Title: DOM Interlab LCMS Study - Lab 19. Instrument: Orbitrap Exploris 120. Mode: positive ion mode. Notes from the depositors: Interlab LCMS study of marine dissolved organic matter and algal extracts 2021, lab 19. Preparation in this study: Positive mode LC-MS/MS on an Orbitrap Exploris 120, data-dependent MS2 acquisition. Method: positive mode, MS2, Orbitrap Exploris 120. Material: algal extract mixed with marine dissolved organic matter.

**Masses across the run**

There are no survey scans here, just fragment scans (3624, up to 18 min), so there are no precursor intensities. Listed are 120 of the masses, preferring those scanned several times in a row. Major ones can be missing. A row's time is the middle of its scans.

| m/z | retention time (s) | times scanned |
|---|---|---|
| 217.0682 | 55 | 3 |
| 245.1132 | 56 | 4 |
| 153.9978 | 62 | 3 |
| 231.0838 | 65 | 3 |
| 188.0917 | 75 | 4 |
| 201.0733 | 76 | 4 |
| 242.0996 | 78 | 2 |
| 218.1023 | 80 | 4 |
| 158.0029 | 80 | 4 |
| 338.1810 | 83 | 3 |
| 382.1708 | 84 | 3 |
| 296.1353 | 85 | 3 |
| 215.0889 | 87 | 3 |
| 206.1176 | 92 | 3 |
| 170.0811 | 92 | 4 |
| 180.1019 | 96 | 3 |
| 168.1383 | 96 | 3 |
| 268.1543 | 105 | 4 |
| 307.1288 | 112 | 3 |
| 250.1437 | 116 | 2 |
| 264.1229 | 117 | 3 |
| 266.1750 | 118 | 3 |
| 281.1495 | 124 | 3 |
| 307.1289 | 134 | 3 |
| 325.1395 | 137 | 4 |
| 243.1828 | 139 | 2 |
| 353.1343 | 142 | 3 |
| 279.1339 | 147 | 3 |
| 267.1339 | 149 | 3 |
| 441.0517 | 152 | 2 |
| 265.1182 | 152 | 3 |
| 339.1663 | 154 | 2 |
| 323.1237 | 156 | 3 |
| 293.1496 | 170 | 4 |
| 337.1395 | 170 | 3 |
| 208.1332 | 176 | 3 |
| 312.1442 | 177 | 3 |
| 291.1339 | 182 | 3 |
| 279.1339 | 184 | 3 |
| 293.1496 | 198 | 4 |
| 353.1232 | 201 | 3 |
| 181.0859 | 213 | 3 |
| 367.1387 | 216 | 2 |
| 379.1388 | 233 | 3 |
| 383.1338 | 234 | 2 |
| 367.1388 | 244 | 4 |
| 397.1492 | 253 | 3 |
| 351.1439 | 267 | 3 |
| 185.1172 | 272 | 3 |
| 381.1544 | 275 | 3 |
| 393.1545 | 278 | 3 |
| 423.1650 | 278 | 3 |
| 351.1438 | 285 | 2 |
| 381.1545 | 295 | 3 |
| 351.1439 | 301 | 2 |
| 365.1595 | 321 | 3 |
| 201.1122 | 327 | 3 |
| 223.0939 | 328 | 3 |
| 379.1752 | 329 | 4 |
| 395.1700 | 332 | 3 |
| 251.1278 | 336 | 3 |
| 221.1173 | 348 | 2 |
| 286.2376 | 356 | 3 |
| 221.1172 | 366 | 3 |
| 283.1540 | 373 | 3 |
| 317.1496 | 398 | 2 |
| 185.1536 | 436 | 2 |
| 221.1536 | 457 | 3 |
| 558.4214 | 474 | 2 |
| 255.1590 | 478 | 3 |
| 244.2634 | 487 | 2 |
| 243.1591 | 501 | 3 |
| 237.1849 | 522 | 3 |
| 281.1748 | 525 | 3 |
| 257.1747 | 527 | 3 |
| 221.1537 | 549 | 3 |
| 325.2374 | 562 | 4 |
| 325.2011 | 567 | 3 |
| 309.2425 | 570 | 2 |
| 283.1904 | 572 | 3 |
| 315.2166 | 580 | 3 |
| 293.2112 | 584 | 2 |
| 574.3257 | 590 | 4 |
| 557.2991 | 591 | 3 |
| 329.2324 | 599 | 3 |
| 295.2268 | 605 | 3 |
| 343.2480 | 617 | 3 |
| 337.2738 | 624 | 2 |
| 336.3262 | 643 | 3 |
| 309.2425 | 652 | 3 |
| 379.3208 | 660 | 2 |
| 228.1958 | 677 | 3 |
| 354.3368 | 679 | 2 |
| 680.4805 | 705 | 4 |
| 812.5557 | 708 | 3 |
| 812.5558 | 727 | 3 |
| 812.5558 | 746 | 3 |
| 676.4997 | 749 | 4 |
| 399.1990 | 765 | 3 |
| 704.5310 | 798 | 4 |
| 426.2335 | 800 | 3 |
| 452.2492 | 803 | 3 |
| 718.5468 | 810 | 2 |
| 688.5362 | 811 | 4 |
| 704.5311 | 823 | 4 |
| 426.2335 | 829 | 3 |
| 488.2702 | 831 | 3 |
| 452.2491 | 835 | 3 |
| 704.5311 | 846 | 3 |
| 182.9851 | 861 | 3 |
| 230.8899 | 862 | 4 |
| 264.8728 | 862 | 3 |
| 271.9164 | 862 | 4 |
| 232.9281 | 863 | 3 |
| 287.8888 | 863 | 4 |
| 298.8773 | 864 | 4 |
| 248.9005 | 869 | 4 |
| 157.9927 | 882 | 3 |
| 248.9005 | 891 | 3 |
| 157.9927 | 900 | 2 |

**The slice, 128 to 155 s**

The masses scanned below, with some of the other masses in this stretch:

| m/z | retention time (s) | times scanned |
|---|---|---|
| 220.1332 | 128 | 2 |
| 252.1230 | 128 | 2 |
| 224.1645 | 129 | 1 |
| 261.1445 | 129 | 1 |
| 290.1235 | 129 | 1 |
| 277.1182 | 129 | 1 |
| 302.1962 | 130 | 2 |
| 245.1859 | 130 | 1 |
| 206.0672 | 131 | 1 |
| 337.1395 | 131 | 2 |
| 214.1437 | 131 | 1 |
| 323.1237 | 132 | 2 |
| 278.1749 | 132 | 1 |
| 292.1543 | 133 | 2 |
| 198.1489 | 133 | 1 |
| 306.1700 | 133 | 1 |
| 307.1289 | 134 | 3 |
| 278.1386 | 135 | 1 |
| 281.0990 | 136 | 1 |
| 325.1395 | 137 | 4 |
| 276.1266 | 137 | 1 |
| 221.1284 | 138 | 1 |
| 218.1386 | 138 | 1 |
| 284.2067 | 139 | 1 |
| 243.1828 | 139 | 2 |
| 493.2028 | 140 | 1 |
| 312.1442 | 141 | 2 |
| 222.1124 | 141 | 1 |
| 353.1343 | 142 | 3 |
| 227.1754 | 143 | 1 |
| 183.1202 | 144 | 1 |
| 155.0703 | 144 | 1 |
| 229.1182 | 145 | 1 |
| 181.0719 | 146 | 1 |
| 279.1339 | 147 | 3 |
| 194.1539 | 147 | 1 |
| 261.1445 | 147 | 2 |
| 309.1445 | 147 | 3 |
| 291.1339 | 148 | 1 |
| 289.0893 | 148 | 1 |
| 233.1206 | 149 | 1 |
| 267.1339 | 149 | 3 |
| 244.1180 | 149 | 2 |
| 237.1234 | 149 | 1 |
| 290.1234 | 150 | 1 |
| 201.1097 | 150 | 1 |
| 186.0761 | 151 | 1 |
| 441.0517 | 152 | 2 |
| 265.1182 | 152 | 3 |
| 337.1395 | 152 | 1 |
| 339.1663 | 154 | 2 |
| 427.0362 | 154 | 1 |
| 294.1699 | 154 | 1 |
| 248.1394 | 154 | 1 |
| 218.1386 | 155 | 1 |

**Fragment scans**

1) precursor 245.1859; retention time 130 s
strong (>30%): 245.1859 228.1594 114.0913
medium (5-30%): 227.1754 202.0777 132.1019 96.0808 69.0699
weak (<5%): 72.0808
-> Likely formula C12H24N2O3 ([M+H]+, ion C12H25N2O3+).
Assigned peaks:
  69.0699 = C5H9+ (loss of C7H16N2O3)
  72.0808 = C4H10N+ (loss of C8H15NO3)
  96.0808 = C6H10N+ (loss of C6H15NO3)
  114.0913 = C6H12NO+ (loss of C6H13NO2)
  132.1019 = C6H14NO2+ (loss of C6H11NO)
  227.1754 = C12H23N2O2+ (loss of H2O)
  228.1594 = C12H22NO3+ (loss of NH3)
  245.1859 = C12H25N2O3+ (precursor)

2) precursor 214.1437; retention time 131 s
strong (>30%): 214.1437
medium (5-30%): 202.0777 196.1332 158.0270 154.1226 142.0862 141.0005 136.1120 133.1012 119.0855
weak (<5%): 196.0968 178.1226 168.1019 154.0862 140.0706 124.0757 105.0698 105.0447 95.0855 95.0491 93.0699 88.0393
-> Composition C11H20NO3+; not identified further.
Assigned peaks:
  88.0393 = C3H6NO2+ (loss of C8H14O)
  93.0699 = C7H9+ (loss of C4H11NO3)
  95.0491 = C6H7O+ (loss of C5H13NO2)
  95.0855 = C7H11+ (loss of C4H9NO3)
  105.0698 = C8H9+
  119.0855 = C9H11+
  124.0757 = C7H10NO+ (loss of C4H10O2)
  133.1012 = C10H13+
  136.1120 = C9H14N+ (loss of C2H6O3)
  140.0706 = C7H10NO2+ (loss of C4H10O)
  142.0862 = C7H12NO2+ (loss of C4H8O)
  154.0862 = C8H12NO2+ (loss of C3H8O)
  154.1226 = C9H16NO+ (loss of C2H4O2)
  168.1019 = C9H14NO2+ (loss of C2H6O)
  178.1226 = C11H16NO+ (loss of 2 H2O)
  196.1332 = C11H18NO2+ (loss of H2O)
  214.1437 = C11H20NO3+ (precursor)

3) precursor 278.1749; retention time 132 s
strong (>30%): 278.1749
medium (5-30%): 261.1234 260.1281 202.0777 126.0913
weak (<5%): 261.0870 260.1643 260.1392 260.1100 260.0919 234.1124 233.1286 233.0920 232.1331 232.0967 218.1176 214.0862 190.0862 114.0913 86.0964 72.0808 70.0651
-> Ion formula probably C16H24NO3+.

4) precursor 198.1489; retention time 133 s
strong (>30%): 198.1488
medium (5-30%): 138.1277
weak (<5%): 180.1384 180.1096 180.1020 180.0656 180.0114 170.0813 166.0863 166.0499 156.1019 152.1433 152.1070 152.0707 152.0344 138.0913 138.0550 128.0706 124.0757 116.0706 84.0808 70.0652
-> Composition C11H20NO2+; not identified further.
Assigned peaks:
  70.0652 = C4H8N+ (loss of C7H12O2)
  84.0808 = C5H10N+ (loss of C6H10O2)
  116.0706 = C5H10NO2+ (loss of C6H10)
  124.0757 = C7H10NO+ (loss of C4H10O)
  128.0706 = C6H10NO2+ (loss of C5H10)
  138.0913 = C8H12NO+ (loss of C3H8O)
  138.1277 = C9H16N+ (loss of C2H4O2)
  152.1070 = C9H14NO+ (loss of C2H6O)
  152.1433 = C10H18N+ (loss of CH2O2)
  156.1019 = C8H14NO2+ (loss of C3H6)
  180.1384 = C11H18NO+ (loss of H2O)
  198.1488 = C11H20NO2+ (precursor)

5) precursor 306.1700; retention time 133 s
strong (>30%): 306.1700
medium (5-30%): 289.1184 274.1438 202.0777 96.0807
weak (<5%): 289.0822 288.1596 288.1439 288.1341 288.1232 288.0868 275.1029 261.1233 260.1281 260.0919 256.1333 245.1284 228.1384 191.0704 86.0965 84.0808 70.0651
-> Ion formula probably C17H24NO4+. This spectrum alone may not be enough to confirm it.
Assigned peaks:
  70.0651 = C4H8N+
  84.0808 = C5H10N+
  86.0965 = C5H12N+
  96.0807 = C6H10N+
  191.0704 = C11H11O3+ (loss of C6H13NO)
  228.1384 = C15H18NO+ (loss of C2H6O3)
  256.1333 = C16H18NO2+
  260.1281 = C15H18NO3+ (loss of C2H6O)
  274.1438 = C16H20NO3+ (loss of CH4O)
  288.1596 = C17H22NO3+ (loss of H2O)
  306.1700 = C17H24NO4+ (precursor)

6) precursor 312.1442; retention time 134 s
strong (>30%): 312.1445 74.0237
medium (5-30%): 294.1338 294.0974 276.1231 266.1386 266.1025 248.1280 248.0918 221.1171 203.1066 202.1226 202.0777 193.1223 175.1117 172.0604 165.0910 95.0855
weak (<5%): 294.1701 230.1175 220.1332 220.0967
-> Likely formula C15H21NO6 ([M+H]+, ion C15H22NO6+).
Candidates for C15H21NO6 [M+H]+, with the chance of each:
  Domoic acid, CC(=CC=CC(C)C(=O)O)C1CNC(C(=O)O)C1CC(=O)O (0.28)
  other (0.72)
Assigned peaks:
  74.0237 = C2H4NO2+
  95.0855 = C7H11+
  165.0910 = C10H13O2+ (loss of C5H9NO4)
  172.0604 = C7H10NO4+ (loss of C8H12O2)
  175.1117 = C12H15O+ (loss of C3H7NO5)
  193.1223 = C12H17O2+ (loss of C3H5NO4)
  202.1226 = C13H16NO+ (loss of C2H6O5)
  203.1066 = C13H15O2+ (loss of C2H7NO4)
  220.0967 = C12H14NO3+ (loss of C3H8O3)
  220.1332 = C13H18NO2+ (loss of C2H4O4)
  221.1171 = C13H17O3+ (loss of C2H5NO3)
  230.1175 = C14H16NO2+
  248.0918 = C13H14NO4+
  248.1280 = C14H18NO3+ (loss of CH2O2 + H2O)
  266.1025 = C13H16NO5+ (loss of C2H6O)
  266.1386 = C14H20NO4+ (loss of CH2O2)
  276.1231 = C15H18NO4+ (loss of 2 H2O)
  294.1338 = C15H20NO5+ (loss of H2O)
  312.1445 = C15H22NO6+ (precursor)

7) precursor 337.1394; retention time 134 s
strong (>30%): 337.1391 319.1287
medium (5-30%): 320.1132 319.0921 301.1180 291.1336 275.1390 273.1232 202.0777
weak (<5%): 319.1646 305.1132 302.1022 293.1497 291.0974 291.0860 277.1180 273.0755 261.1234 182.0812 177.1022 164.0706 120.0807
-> Ion formula probably C16H21N2O6+.
Assigned peaks:
  120.0807 = C8H10N+
  164.0706 = C9H10NO2+ (loss of C7H11NO4)
  177.1022 = C10H13N2O+ (loss of C6H8O5)
  182.0812 = C9H12NO3+ (loss of C7H9NO3)
  261.1234 = C14H17N2O3+ (loss of C2H4O3)
  273.0755 = C15H13O5+
  273.1232 = C15H17N2O3+ (loss of CH2O2 + H2O)
  275.1390 = C15H19N2O3+ (loss of CH2O3)
  277.1180 = C14H17N2O4+ (loss of C2H4O2)
  291.0860 = C15H15O6+ (loss of CH6N2)
  291.0974 = C14H15N2O5+ (loss of C2H6O)
  291.1336 = C15H19N2O4+ (loss of CH2O2)
  293.1497 = C15H21N2O4+ (loss of CO2)
  301.1180 = C16H17N2O4+ (loss of 2 H2O)
  302.1022 = C16H16NO5+ (loss of H2O + NH3)
  305.1132 = C15H17N2O5+ (loss of CH4O)
  319.1287 = C16H19N2O5+ (loss of H2O)
  320.1132 = C16H18NO6+ (loss of NH3)
  337.1391 = C16H21N2O6+ (precursor)

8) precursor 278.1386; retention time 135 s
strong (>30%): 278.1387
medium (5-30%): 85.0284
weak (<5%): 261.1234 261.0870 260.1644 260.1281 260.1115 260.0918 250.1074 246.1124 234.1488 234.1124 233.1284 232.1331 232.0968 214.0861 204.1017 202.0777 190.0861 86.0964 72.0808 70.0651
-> Ion formula probably C15H20NO4+.
Assigned peaks:
  70.0651 = C4H8N+
  72.0808 = C4H10N+
  85.0284 = C4H5O2+ (loss of C11H15NO2)
  86.0964 = C5H12N+ (loss of C10H8O4)
  190.0861 = C11H12NO2+ (loss of C4H8O2)
  204.1017 = C12H14NO2+ (loss of C3H6O2)
  214.0861 = C13H12NO2+
  232.0968 = C13H14NO3+ (loss of C2H6O)
  232.1331 = C14H18NO2+ (loss of CH2O2)
  234.1124 = C13H16NO3+ (loss of C2H4O)
  234.1488 = C14H20NO2+ (loss of CO2)
  246.1124 = C14H16NO3+ (loss of CH4O)
  250.1074 = C13H16NO4+ (loss of C2H4)
  260.1281 = C15H18NO3+ (loss of H2O)
  278.1387 = C15H20NO4+ (precursor)

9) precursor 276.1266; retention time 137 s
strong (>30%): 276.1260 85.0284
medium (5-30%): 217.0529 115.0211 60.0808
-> Ion formula probably C12H22NO4S+.
Assigned peaks:
  60.0808 = C3H10N+
  85.0284 = C4H5O2+ (loss of C8H17NO2S)
  115.0211 = C5H7OS+ (loss of C7H15NO3)
  217.0529 = C9H13O4S+ (loss of C3H9N)
  276.1260 = C12H22NO4S+ (precursor)

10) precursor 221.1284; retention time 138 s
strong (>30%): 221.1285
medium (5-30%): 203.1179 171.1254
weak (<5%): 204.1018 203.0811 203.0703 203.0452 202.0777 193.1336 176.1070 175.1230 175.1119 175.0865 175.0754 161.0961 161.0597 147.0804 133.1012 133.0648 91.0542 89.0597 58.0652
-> Composition C12H17N2O2+; not identified further.
Assigned peaks:
  58.0652 = C3H8N+ (loss of C9H9NO2)
  91.0542 = C7H7+ (loss of C5H10N2O2)
  133.0648 = C9H9O+ (loss of C3H8N2O)
  133.1012 = C10H13+ (loss of C2H4N2O2)
  147.0804 = C10H11O+ (loss of C2H6N2O)
  161.0597 = C10H9O2+ (loss of C2H8N2)
  161.0961 = C11H13O+ (loss of CH4N2O)
  175.0754 = C11H11O2+ (loss of CH6N2)
  175.0865 = C10H11N2O+ (loss of C2H6O)
  175.1230 = C11H15N2+ (loss of CH2O2)
  176.1070 = C11H14NO+ (loss of CH3NO)
  193.1336 = C11H17N2O+ (loss of CO)
  203.1179 = C12H15N2O+ (loss of H2O)
  204.1018 = C12H14NO2+ (loss of NH3)
  221.1285 = C12H17N2O2+ (precursor)

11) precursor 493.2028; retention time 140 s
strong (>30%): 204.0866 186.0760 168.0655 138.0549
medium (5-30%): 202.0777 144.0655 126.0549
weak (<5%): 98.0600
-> Composition C20H33N2O12+; not identified further. Class: Organooxygen compounds.
Assigned peaks:
  98.0600 = C5H8NO+
  126.0549 = C6H8NO2+
  138.0549 = C7H8NO2+
  144.0655 = C6H10NO3+
  168.0655 = C8H10NO3+
  186.0760 = C8H12NO4+
  204.0866 = C8H14NO5+

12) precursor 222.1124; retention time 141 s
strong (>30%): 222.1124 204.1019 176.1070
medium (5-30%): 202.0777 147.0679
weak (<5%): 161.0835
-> Composition C12H16NO3+; not identified further.
Assigned peaks:
  176.1070 = C11H14NO+ (loss of CH2O2)
  204.1019 = C12H14NO2+ (loss of H2O)
  222.1124 = C12H16NO3+ (precursor)

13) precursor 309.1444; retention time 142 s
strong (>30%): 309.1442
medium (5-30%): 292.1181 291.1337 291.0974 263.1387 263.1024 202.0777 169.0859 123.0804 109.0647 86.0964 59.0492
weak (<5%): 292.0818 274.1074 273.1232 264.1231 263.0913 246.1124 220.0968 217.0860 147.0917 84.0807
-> Composition C15H21N2O5+; not identified further.
Assigned peaks:
  59.0492 = C3H7O+
  84.0807 = C5H10N+
  86.0964 = C5H12N+
  109.0647 = C7H9O+
  147.0917 = C9H11N2+ (loss of C6H10O5)
  169.0859 = C9H13O3+ (loss of C6H8N2O2)
  217.0860 = C13H13O3+ (loss of C2H8N2O2)
  220.0968 = C12H14NO3+ (loss of C3H7NO2)
  246.1124 = C14H16NO3+ (loss of CH5NO2)
  263.0913 = C14H15O5+ (loss of CH6N2)
  263.1024 = C13H15N2O4+ (loss of C2H6O)
  263.1387 = C14H19N2O3+ (loss of CH2O2)
  264.1231 = C14H18NO4+ (loss of CH3NO)
  273.1232 = C15H17N2O3+ (loss of 2 H2O)
  274.1074 = C15H16NO4+ (loss of H2O + NH3)
  291.1337 = C15H19N2O4+ (loss of H2O)
  292.1181 = C15H18NO5+ (loss of NH3)
  309.1442 = C15H21N2O5+ (precursor)

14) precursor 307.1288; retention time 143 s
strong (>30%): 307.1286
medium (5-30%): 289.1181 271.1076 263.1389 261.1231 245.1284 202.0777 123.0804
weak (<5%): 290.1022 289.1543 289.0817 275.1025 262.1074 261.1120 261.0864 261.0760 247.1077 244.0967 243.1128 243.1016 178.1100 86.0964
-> Composition C15H19N2O5+; not identified further.
Assigned peaks:
  86.0964 = C5H12N+
  178.1100 = C10H14N2O+•
  243.1128 = C14H15N2O2+ (loss of CH2O2 + H2O)
  244.0967 = C14H14NO3+ (loss of CH5NO2)
  245.1284 = C14H17N2O2+ (loss of CH2O3)
  247.1077 = C13H15N2O3+ (loss of C2H4O2)
  261.0760 = C14H13O5+ (loss of CH6N2)
  261.0864 = C13H13N2O4+ (loss of C2H6O)
  261.1231 = C14H17N2O3+ (loss of CH2O2)
  262.1074 = C14H16NO4+ (loss of CH3NO)
  263.1389 = C14H19N2O3+ (loss of CO2)
  271.1076 = C15H15N2O3+ (loss of 2 H2O)
  275.1025 = C14H15N2O4+ (loss of CH4O)
  289.1181 = C15H17N2O4+ (loss of H2O)
  290.1022 = C15H16NO5+ (loss of NH3)
  307.1286 = C15H19N2O5+ (precursor)

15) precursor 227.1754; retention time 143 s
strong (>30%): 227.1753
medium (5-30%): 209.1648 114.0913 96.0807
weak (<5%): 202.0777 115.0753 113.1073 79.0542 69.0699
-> Composition C12H23N2O2+; not identified further.
Assigned peaks:
  69.0699 = C5H9+ (loss of C7H14N2O2)
  79.0542 = C6H7+ (loss of C6H16N2O2)
  96.0807 = C6H10N+ (loss of C6H13NO2)
  113.1073 = C6H13N2+ (loss of C6H10O2)
  114.0913 = C6H12NO+ (loss of C6H11NO)
  115.0753 = C6H11O2+ (loss of C6H12N2)
  209.1648 = C12H21N2O+ (loss of H2O)
  227.1753 = C12H23N2O2+ (precursor)

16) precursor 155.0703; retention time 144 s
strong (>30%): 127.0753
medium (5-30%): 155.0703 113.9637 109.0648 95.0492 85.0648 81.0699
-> Composition C8H11O3+; not identified further.
Assigned peaks:
  81.0699 = C6H9+ (loss of C2H2O3)
  85.0648 = C5H9O+ (loss of C3H2O2)
  95.0492 = C6H7O+ (loss of C2H4O2)
  109.0648 = C7H9O+ (loss of CH2O2)
  127.0753 = C7H11O2+ (loss of CO)
  155.0703 = C8H11O3+ (precursor)

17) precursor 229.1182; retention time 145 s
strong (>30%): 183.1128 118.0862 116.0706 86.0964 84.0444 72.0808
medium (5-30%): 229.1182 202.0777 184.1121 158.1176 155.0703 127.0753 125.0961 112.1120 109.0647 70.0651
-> Likely formula C10H16N2O4 ([M+H]+, ion C10H17N2O4+).
Candidates for C10H16N2O4 [M+H]+, with the chance of each:
  Pyroglutamylvaline, CC(C)C(NC(=O)C1CCC(=O)N1)C(=O)O (0.23)
  Hydroxyprolyl-Proline, O=C(O)C1CCCN1C(=O)C1CC(O)CN1 (0.03)
  CC(C)C(N)C(=O)N1C(=O)CCC1C(=O)O (0.03)
  other (0.71)
Assigned peaks:
  70.0651 = C4H8N+ (loss of C6H9NO4)
  72.0808 = C4H10N+ (loss of C6H7NO4)
  84.0444 = C4H6NO+ (loss of C6H11NO3)
  86.0964 = C5H12N+ (loss of C5H5NO4)
  109.0647 = C7H9O+ (loss of C3H8N2O3)
  112.1120 = C7H14N+ (loss of C3H3NO4)
  116.0706 = C5H10NO2+ (loss of C5H7NO2)
  118.0862 = C5H12NO2+ (loss of C5H5NO2)
  125.0961 = C8H13O+ (loss of C2H4N2O3)
  127.0753 = C7H11O2+ (loss of C3H6N2O2)
  155.0703 = C8H11O3+ (loss of C2H6N2O)
  158.1176 = C8H16NO2+ (loss of C2HNO2)
  183.1128 = C9H15N2O2+ (loss of CH2O2)
  229.1182 = C10H17N2O4+ (precursor)

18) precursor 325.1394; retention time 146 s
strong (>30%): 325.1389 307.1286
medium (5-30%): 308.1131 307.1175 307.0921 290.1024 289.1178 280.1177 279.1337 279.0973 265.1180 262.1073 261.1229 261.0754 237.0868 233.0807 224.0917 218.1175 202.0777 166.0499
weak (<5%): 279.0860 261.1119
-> Composition C15H21N2O6+; not identified further.
Assigned peaks:
  166.0499 = C8H8NO3+ (loss of C7H13NO3)
  218.1175 = C13H16NO2+ (loss of C2H5NO4)
  224.0917 = C11H14NO4+ (loss of C4H7NO2)
  233.0807 = C13H13O4+ (loss of C2H8N2O2)
  237.0868 = C11H13N2O4+ (loss of C4H8O2)
  261.0754 = C14H13O5+
  261.1229 = C14H17N2O3+ (loss of CH2O2 + H2O)
  262.1073 = C14H16NO4+ (loss of CH5NO2)
  265.1180 = C13H17N2O4+ (loss of C2H4O2)
  279.0860 = C14H15O6+ (loss of CH6N2)
  279.0973 = C13H15N2O5+ (loss of C2H6O)
  279.1337 = C14H19N2O4+ (loss of CH2O2)
  280.1177 = C14H18NO5+ (loss of CH3NO)
  289.1178 = C15H17N2O4+ (loss of 2 H2O)
  290.1024 = C15H16NO5+ (loss of H2O + NH3)
  307.1286 = C15H19N2O5+ (loss of H2O)
  308.1131 = C15H18NO6+ (loss of NH3)
  325.1389 = C15H21N2O6+ (precursor)

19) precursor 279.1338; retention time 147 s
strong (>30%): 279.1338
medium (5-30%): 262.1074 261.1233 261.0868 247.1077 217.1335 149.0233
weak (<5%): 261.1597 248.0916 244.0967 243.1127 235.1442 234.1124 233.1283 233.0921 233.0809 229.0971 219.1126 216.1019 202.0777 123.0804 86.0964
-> Composition C14H19N2O4+; not identified further.
Assigned peaks:
  86.0964 = C5H12N+ (loss of C9H7NO4)
  149.0233 = C8H5O3+ (loss of C6H14N2O)
  216.1019 = C13H14NO2+ (loss of CH5NO2)
  217.1335 = C13H17N2O+ (loss of CH2O3)
  219.1126 = C12H15N2O2+ (loss of C2H4O2)
  229.0971 = C13H13N2O2+
  233.0809 = C13H13O4+ (loss of CH6N2)
  233.0921 = C12H13N2O3+ (loss of C2H6O)
  233.1283 = C13H17N2O2+ (loss of CH2O2)
  234.1124 = C13H16NO3+ (loss of CH3NO)
  235.1442 = C13H19N2O2+ (loss of CO2)
  243.1127 = C14H15N2O2+ (loss of 2 H2O)
  244.0967 = C14H14NO3+ (loss of H2O + NH3)
  247.1077 = C13H15N2O3+ (loss of CH4O)
  248.0916 = C13H14NO4+ (loss of CH5N)
  261.1233 = C14H17N2O3+ (loss of H2O)
  262.1074 = C14H16NO4+ (loss of NH3)
  279.1338 = C14H19N2O4+ (precursor)

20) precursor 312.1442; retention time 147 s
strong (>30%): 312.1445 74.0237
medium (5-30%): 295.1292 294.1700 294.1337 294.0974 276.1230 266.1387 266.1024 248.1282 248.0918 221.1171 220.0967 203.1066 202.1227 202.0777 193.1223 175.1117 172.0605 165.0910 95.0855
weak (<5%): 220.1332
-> Likely formula C15H21NO6 ([M+H]+, ion C15H22NO6+).
Candidates for C15H21NO6 [M+H]+, with the chance of each:
  Domoic acid, CC(=CC=CC(C)C(=O)O)C1CNC(C(=O)O)C1CC(=O)O (0.28)
  other (0.72)
Assigned peaks:
  74.0237 = C2H4NO2+
  95.0855 = C7H11+
  165.0910 = C10H13O2+ (loss of C5H9NO4)
  172.0605 = C7H10NO4+ (loss of C8H12O2)
  175.1117 = C12H15O+ (loss of C3H7NO5)
  193.1223 = C12H17O2+ (loss of C3H5NO4)
  202.1227 = C13H16NO+ (loss of C2H6O5)
  203.1066 = C13H15O2+ (loss of C2H7NO4)
  220.0967 = C12H14NO3+ (loss of C3H8O3)
  220.1332 = C13H18NO2+ (loss of C2H4O4)
  221.1171 = C13H17O3+ (loss of C2H5NO3)
  248.0918 = C13H14NO4+
  248.1282 = C14H18NO3+ (loss of CH2O2 + H2O)
  266.1024 = C13H16NO5+ (loss of C2H6O)
  266.1387 = C14H20NO4+ (loss of CH2O2)
  276.1230 = C15H18NO4+ (loss of 2 H2O)
  294.1337 = C15H20NO5+ (loss of H2O)
  312.1445 = C15H22NO6+ (precursor)

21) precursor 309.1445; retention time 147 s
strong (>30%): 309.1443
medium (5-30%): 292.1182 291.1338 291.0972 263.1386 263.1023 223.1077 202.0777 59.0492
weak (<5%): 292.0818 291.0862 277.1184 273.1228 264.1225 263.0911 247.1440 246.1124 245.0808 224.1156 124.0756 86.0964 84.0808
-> Composition C15H21N2O5+; not identified further.
Assigned peaks:
  59.0492 = C3H7O+
  84.0808 = C5H10N+
  86.0964 = C5H12N+
  124.0756 = C7H10NO+ (loss of C8H11NO4)
  223.1077 = C11H15N2O3+ (loss of C4H6O2)
  224.1156 = C11H16N2O3+•
  245.0808 = C14H13O4+
  246.1124 = C14H16NO3+ (loss of CH5NO2)
  247.1440 = C14H19N2O2+ (loss of CH2O3)
  263.0911 = C14H15O5+ (loss of CH6N2)
  263.1023 = C13H15N2O4+ (loss of C2H6O)
  263.1386 = C14H19N2O3+ (loss of CH2O2)
  264.1225 = C14H18NO4+ (loss of CH3NO)
  273.1228 = C15H17N2O3+ (loss of 2 H2O)
  277.1184 = C14H17N2O4+ (loss of CH4O)
  291.1338 = C15H19N2O4+ (loss of H2O)
  292.1182 = C15H18NO5+ (loss of NH3)
  309.1443 = C15H21N2O5+ (precursor)

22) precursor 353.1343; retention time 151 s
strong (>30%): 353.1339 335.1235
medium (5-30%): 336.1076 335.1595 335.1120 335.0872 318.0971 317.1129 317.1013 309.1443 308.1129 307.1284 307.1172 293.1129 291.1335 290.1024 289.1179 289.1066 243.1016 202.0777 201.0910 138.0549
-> Composition C16H21N2O7+; not identified further.
Assigned peaks:
  138.0549 = C7H8NO2+
  201.0910 = C13H13O2+ (loss of C3H8N2O5)
  243.1016 = C15H15O3+ (loss of CH6N2O4)
  289.1179 = C15H17N2O4+ (loss of CH2O2 + H2O)
  290.1024 = C15H16NO5+ (loss of CH5NO2)
  291.1335 = C15H19N2O4+ (loss of CH2O3)
  293.1129 = C14H17N2O5+ (loss of C2H4O2)
  307.1284 = C15H19N2O5+ (loss of CH2O2)
  308.1129 = C15H18NO6+ (loss of CH3NO)
  309.1443 = C15H21N2O5+ (loss of CO2)
  317.1129 = C16H17N2O5+ (loss of 2 H2O)
  318.0971 = C16H16NO6+ (loss of H2O + NH3)
  335.1235 = C16H19N2O6+ (loss of H2O)
  336.1076 = C16H18NO7+ (loss of NH3)
  353.1339 = C16H21N2O7+ (precursor)

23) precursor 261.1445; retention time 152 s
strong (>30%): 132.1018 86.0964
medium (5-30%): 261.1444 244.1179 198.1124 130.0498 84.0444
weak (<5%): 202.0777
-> C11H20N2O5, seen as [M+H]+. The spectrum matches gamma-Glutamylleucine, CC(C)CC(N=C(O)CCC(N)C(=O)O)C(=O)O (MSI level 2). Regioisomers cannot be ruled out by MS2. Belongs to Organic acids and derivatives > Carboxylic acids and derivatives.
Assigned peaks:
  84.0444 = C4H6NO+ (loss of C7H15NO4)
  86.0964 = C5H12N+ (loss of C6H9NO5)
  130.0498 = C5H8NO3+ (loss of C6H13NO2)
  132.1018 = C6H14NO2+ (loss of C5H7NO3)
  198.1124 = C10H16NO3+ (loss of CH5NO2)
  244.1179 = C11H18NO5+ (loss of NH3)
  261.1444 = C11H21N2O5+ (precursor)

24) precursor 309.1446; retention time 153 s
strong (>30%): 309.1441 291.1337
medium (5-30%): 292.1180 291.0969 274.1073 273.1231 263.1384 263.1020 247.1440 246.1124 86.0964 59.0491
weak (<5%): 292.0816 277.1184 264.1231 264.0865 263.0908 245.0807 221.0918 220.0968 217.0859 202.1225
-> Composition C15H21N2O5+; not identified further.
Assigned peaks:
  59.0491 = C3H7O+
  86.0964 = C5H12N+
  202.1225 = C13H16NO+ (loss of C2H5NO4)
  217.0859 = C13H13O3+ (loss of C2H8N2O2)
  220.0968 = C12H14NO3+ (loss of C3H7NO2)
  221.0918 = C11H13N2O3+ (loss of C4H8O2)
  245.0807 = C14H13O4+
  246.1124 = C14H16NO3+ (loss of CH5NO2)
  247.1440 = C14H19N2O2+ (loss of CH2O3)
  263.0908 = C14H15O5+ (loss of CH6N2)
  263.1020 = C13H15N2O4+ (loss of C2H6O)
  263.1384 = C14H19N2O3+ (loss of CH2O2)
  264.0865 = C13H14NO5+ (loss of C2H7N)
  264.1231 = C14H18NO4+ (loss of CH3NO)
  273.1231 = C15H17N2O3+ (loss of 2 H2O)
  274.1073 = C15H16NO4+ (loss of H2O + NH3)
  277.1184 = C14H17N2O4+ (loss of CH4O)
  291.1337 = C15H19N2O4+ (loss of H2O)
  292.1180 = C15H18NO5+ (loss of NH3)
  309.1441 = C15H21N2O5+ (precursor)

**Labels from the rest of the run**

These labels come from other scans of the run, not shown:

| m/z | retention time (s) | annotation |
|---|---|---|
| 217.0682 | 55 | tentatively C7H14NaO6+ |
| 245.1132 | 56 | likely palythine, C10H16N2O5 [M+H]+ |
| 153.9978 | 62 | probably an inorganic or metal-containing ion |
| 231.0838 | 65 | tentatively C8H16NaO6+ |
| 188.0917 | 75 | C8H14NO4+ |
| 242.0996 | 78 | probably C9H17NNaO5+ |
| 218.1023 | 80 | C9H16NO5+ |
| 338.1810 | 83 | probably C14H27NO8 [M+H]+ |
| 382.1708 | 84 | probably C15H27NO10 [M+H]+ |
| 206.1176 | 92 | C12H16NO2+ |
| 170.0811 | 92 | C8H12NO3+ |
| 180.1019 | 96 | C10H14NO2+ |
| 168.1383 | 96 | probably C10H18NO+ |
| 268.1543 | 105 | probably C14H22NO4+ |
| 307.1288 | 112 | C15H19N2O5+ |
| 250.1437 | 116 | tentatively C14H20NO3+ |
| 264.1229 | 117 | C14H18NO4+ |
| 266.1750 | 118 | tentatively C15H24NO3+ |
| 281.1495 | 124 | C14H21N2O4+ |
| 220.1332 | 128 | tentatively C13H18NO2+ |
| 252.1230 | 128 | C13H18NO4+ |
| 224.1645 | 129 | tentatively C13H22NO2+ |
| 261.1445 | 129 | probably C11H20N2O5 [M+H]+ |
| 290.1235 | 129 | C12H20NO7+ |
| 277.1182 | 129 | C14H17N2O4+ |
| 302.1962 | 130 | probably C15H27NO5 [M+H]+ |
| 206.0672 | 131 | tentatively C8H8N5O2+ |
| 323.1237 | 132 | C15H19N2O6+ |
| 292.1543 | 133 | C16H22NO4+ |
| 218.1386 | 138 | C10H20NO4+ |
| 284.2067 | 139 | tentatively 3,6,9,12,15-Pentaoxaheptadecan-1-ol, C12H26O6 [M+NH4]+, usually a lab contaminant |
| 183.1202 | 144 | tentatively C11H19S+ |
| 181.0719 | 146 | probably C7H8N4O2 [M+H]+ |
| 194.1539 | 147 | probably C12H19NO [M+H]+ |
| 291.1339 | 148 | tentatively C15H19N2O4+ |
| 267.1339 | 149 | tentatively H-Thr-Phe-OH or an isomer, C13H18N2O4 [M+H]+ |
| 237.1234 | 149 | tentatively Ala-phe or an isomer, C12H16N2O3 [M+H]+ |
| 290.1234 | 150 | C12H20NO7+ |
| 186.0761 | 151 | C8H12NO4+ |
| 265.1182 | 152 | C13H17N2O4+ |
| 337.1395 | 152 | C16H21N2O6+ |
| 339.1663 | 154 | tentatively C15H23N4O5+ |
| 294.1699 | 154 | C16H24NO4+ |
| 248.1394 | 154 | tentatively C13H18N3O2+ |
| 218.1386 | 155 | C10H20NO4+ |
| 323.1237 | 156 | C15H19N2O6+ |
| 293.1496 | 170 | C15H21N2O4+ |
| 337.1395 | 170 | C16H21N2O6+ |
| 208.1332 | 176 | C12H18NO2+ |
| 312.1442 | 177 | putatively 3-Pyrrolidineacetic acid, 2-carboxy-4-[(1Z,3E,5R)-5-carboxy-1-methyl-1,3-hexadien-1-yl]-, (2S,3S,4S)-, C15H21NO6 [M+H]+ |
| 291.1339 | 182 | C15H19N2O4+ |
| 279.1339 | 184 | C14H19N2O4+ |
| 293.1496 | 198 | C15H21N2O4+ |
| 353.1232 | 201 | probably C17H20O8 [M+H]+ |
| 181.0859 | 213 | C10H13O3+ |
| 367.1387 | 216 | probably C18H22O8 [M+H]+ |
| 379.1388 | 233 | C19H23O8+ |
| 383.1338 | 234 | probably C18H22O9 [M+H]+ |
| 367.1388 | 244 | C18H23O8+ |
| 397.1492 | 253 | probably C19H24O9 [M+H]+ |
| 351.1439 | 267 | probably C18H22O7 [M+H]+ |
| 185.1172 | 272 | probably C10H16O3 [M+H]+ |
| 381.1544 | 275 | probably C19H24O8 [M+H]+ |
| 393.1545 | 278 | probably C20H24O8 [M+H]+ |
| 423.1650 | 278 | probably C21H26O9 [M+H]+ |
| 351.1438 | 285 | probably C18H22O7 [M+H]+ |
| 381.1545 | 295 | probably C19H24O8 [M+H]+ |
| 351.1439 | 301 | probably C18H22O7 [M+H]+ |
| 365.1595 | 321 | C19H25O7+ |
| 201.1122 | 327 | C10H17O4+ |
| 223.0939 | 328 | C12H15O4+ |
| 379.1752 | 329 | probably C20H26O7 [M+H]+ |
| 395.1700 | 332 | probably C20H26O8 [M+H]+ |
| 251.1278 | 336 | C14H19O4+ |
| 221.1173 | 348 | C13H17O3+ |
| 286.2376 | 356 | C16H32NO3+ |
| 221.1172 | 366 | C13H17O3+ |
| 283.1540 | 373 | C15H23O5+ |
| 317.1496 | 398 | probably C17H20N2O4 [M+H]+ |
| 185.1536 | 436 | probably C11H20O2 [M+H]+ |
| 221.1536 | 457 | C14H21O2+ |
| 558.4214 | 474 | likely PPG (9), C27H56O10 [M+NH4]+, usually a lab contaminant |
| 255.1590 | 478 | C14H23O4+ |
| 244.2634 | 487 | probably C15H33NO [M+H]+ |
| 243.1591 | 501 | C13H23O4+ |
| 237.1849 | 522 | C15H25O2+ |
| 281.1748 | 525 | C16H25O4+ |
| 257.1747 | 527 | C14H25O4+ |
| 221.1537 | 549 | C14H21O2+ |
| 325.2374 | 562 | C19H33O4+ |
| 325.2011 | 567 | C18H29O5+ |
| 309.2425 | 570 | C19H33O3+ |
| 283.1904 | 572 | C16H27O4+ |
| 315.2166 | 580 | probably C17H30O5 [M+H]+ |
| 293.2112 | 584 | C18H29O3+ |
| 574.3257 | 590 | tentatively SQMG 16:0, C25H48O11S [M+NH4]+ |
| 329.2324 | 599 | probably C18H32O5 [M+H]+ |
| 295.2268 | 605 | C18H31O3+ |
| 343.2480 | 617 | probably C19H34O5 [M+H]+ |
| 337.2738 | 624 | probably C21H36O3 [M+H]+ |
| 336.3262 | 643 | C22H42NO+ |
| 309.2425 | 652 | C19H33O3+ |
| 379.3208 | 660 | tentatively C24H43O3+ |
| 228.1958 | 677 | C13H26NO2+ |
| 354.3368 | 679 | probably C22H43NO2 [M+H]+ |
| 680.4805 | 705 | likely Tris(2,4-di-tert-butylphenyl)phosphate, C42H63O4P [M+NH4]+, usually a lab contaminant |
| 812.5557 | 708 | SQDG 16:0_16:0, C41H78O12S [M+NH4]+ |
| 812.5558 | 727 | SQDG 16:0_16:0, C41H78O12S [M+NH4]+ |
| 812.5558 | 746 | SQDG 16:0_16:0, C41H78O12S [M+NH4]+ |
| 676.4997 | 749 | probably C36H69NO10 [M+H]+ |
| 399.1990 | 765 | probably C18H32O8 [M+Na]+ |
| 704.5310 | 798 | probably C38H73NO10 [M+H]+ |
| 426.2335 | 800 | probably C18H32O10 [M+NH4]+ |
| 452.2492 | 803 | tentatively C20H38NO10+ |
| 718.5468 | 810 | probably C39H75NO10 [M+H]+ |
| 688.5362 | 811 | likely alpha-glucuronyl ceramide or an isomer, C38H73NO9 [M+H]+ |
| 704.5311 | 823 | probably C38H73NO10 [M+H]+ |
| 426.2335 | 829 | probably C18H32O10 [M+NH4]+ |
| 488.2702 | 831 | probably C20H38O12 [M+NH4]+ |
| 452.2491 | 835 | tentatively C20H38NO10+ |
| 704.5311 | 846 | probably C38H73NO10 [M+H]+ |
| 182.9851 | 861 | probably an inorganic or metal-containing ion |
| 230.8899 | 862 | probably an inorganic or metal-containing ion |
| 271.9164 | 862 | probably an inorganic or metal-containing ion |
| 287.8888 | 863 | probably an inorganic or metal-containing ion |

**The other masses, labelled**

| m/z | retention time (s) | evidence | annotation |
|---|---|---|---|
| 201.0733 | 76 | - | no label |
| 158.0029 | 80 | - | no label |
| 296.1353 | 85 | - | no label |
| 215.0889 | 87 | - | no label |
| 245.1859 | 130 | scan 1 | probably C12H24N2O3 [M+H]+ |
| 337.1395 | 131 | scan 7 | tentatively C16H21N2O6+ |
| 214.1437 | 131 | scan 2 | C11H20NO3+ |
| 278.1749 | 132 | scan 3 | tentatively C16H24NO3+ |
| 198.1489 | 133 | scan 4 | C11H20NO2+ |
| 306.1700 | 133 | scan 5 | tentatively C17H24NO4+ |
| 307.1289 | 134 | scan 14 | C15H19N2O5+ |
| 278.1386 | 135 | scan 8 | tentatively C15H20NO4+ |
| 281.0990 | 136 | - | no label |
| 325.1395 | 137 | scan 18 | C15H21N2O6+ |
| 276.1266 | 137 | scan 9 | tentatively C12H22NO4S+ |
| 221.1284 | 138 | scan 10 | C12H17N2O2+ |
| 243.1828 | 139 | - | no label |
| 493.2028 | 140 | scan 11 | C20H33N2O12+ |
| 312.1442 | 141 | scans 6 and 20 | probably C15H21NO6 [M+H]+ |
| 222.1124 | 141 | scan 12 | C12H16NO3+ |
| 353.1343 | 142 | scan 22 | C16H21N2O7+ |
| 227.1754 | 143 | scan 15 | C12H23N2O2+ |
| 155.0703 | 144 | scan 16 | C8H11O3+ |
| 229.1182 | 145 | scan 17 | probably C10H16N2O4 [M+H]+ |
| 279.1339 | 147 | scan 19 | C14H19N2O4+ |
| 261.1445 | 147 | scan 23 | putatively gamma-Glutamylleucine or an isomer, C11H20N2O5 [M+H]+ |
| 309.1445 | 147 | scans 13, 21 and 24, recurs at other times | C15H21N2O5+ (perhaps background, or a peak's tail) |
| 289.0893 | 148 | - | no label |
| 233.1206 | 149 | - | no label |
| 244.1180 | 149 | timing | probably [M+H-NH3]+ of the molecule that gives 261.1445 (putatively gamma-Glutamylleucine or an isomer) |
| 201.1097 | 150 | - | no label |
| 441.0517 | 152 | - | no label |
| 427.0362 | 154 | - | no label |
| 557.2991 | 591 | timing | probably [M+H]+ of the molecule that gives 574.3257 (tentatively SQMG 16:0) |
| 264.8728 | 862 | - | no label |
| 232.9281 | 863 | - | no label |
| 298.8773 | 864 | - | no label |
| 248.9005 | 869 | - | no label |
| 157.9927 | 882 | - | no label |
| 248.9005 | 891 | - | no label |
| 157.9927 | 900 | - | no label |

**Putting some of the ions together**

- At 147 s, 2 masses probably come from one molecule, putatively gamma-Glutamylleucine or an isomer (C11H20N2O5): 261.1445 [M+H]+ and 244.1180 [M+H-NH3]+.
- At 590 s, 2 masses probably come from one molecule, tentatively SQMG 16:0 (C25H48O11S): 574.3257 [M+NH4]+ and 557.2991 [M+H]+.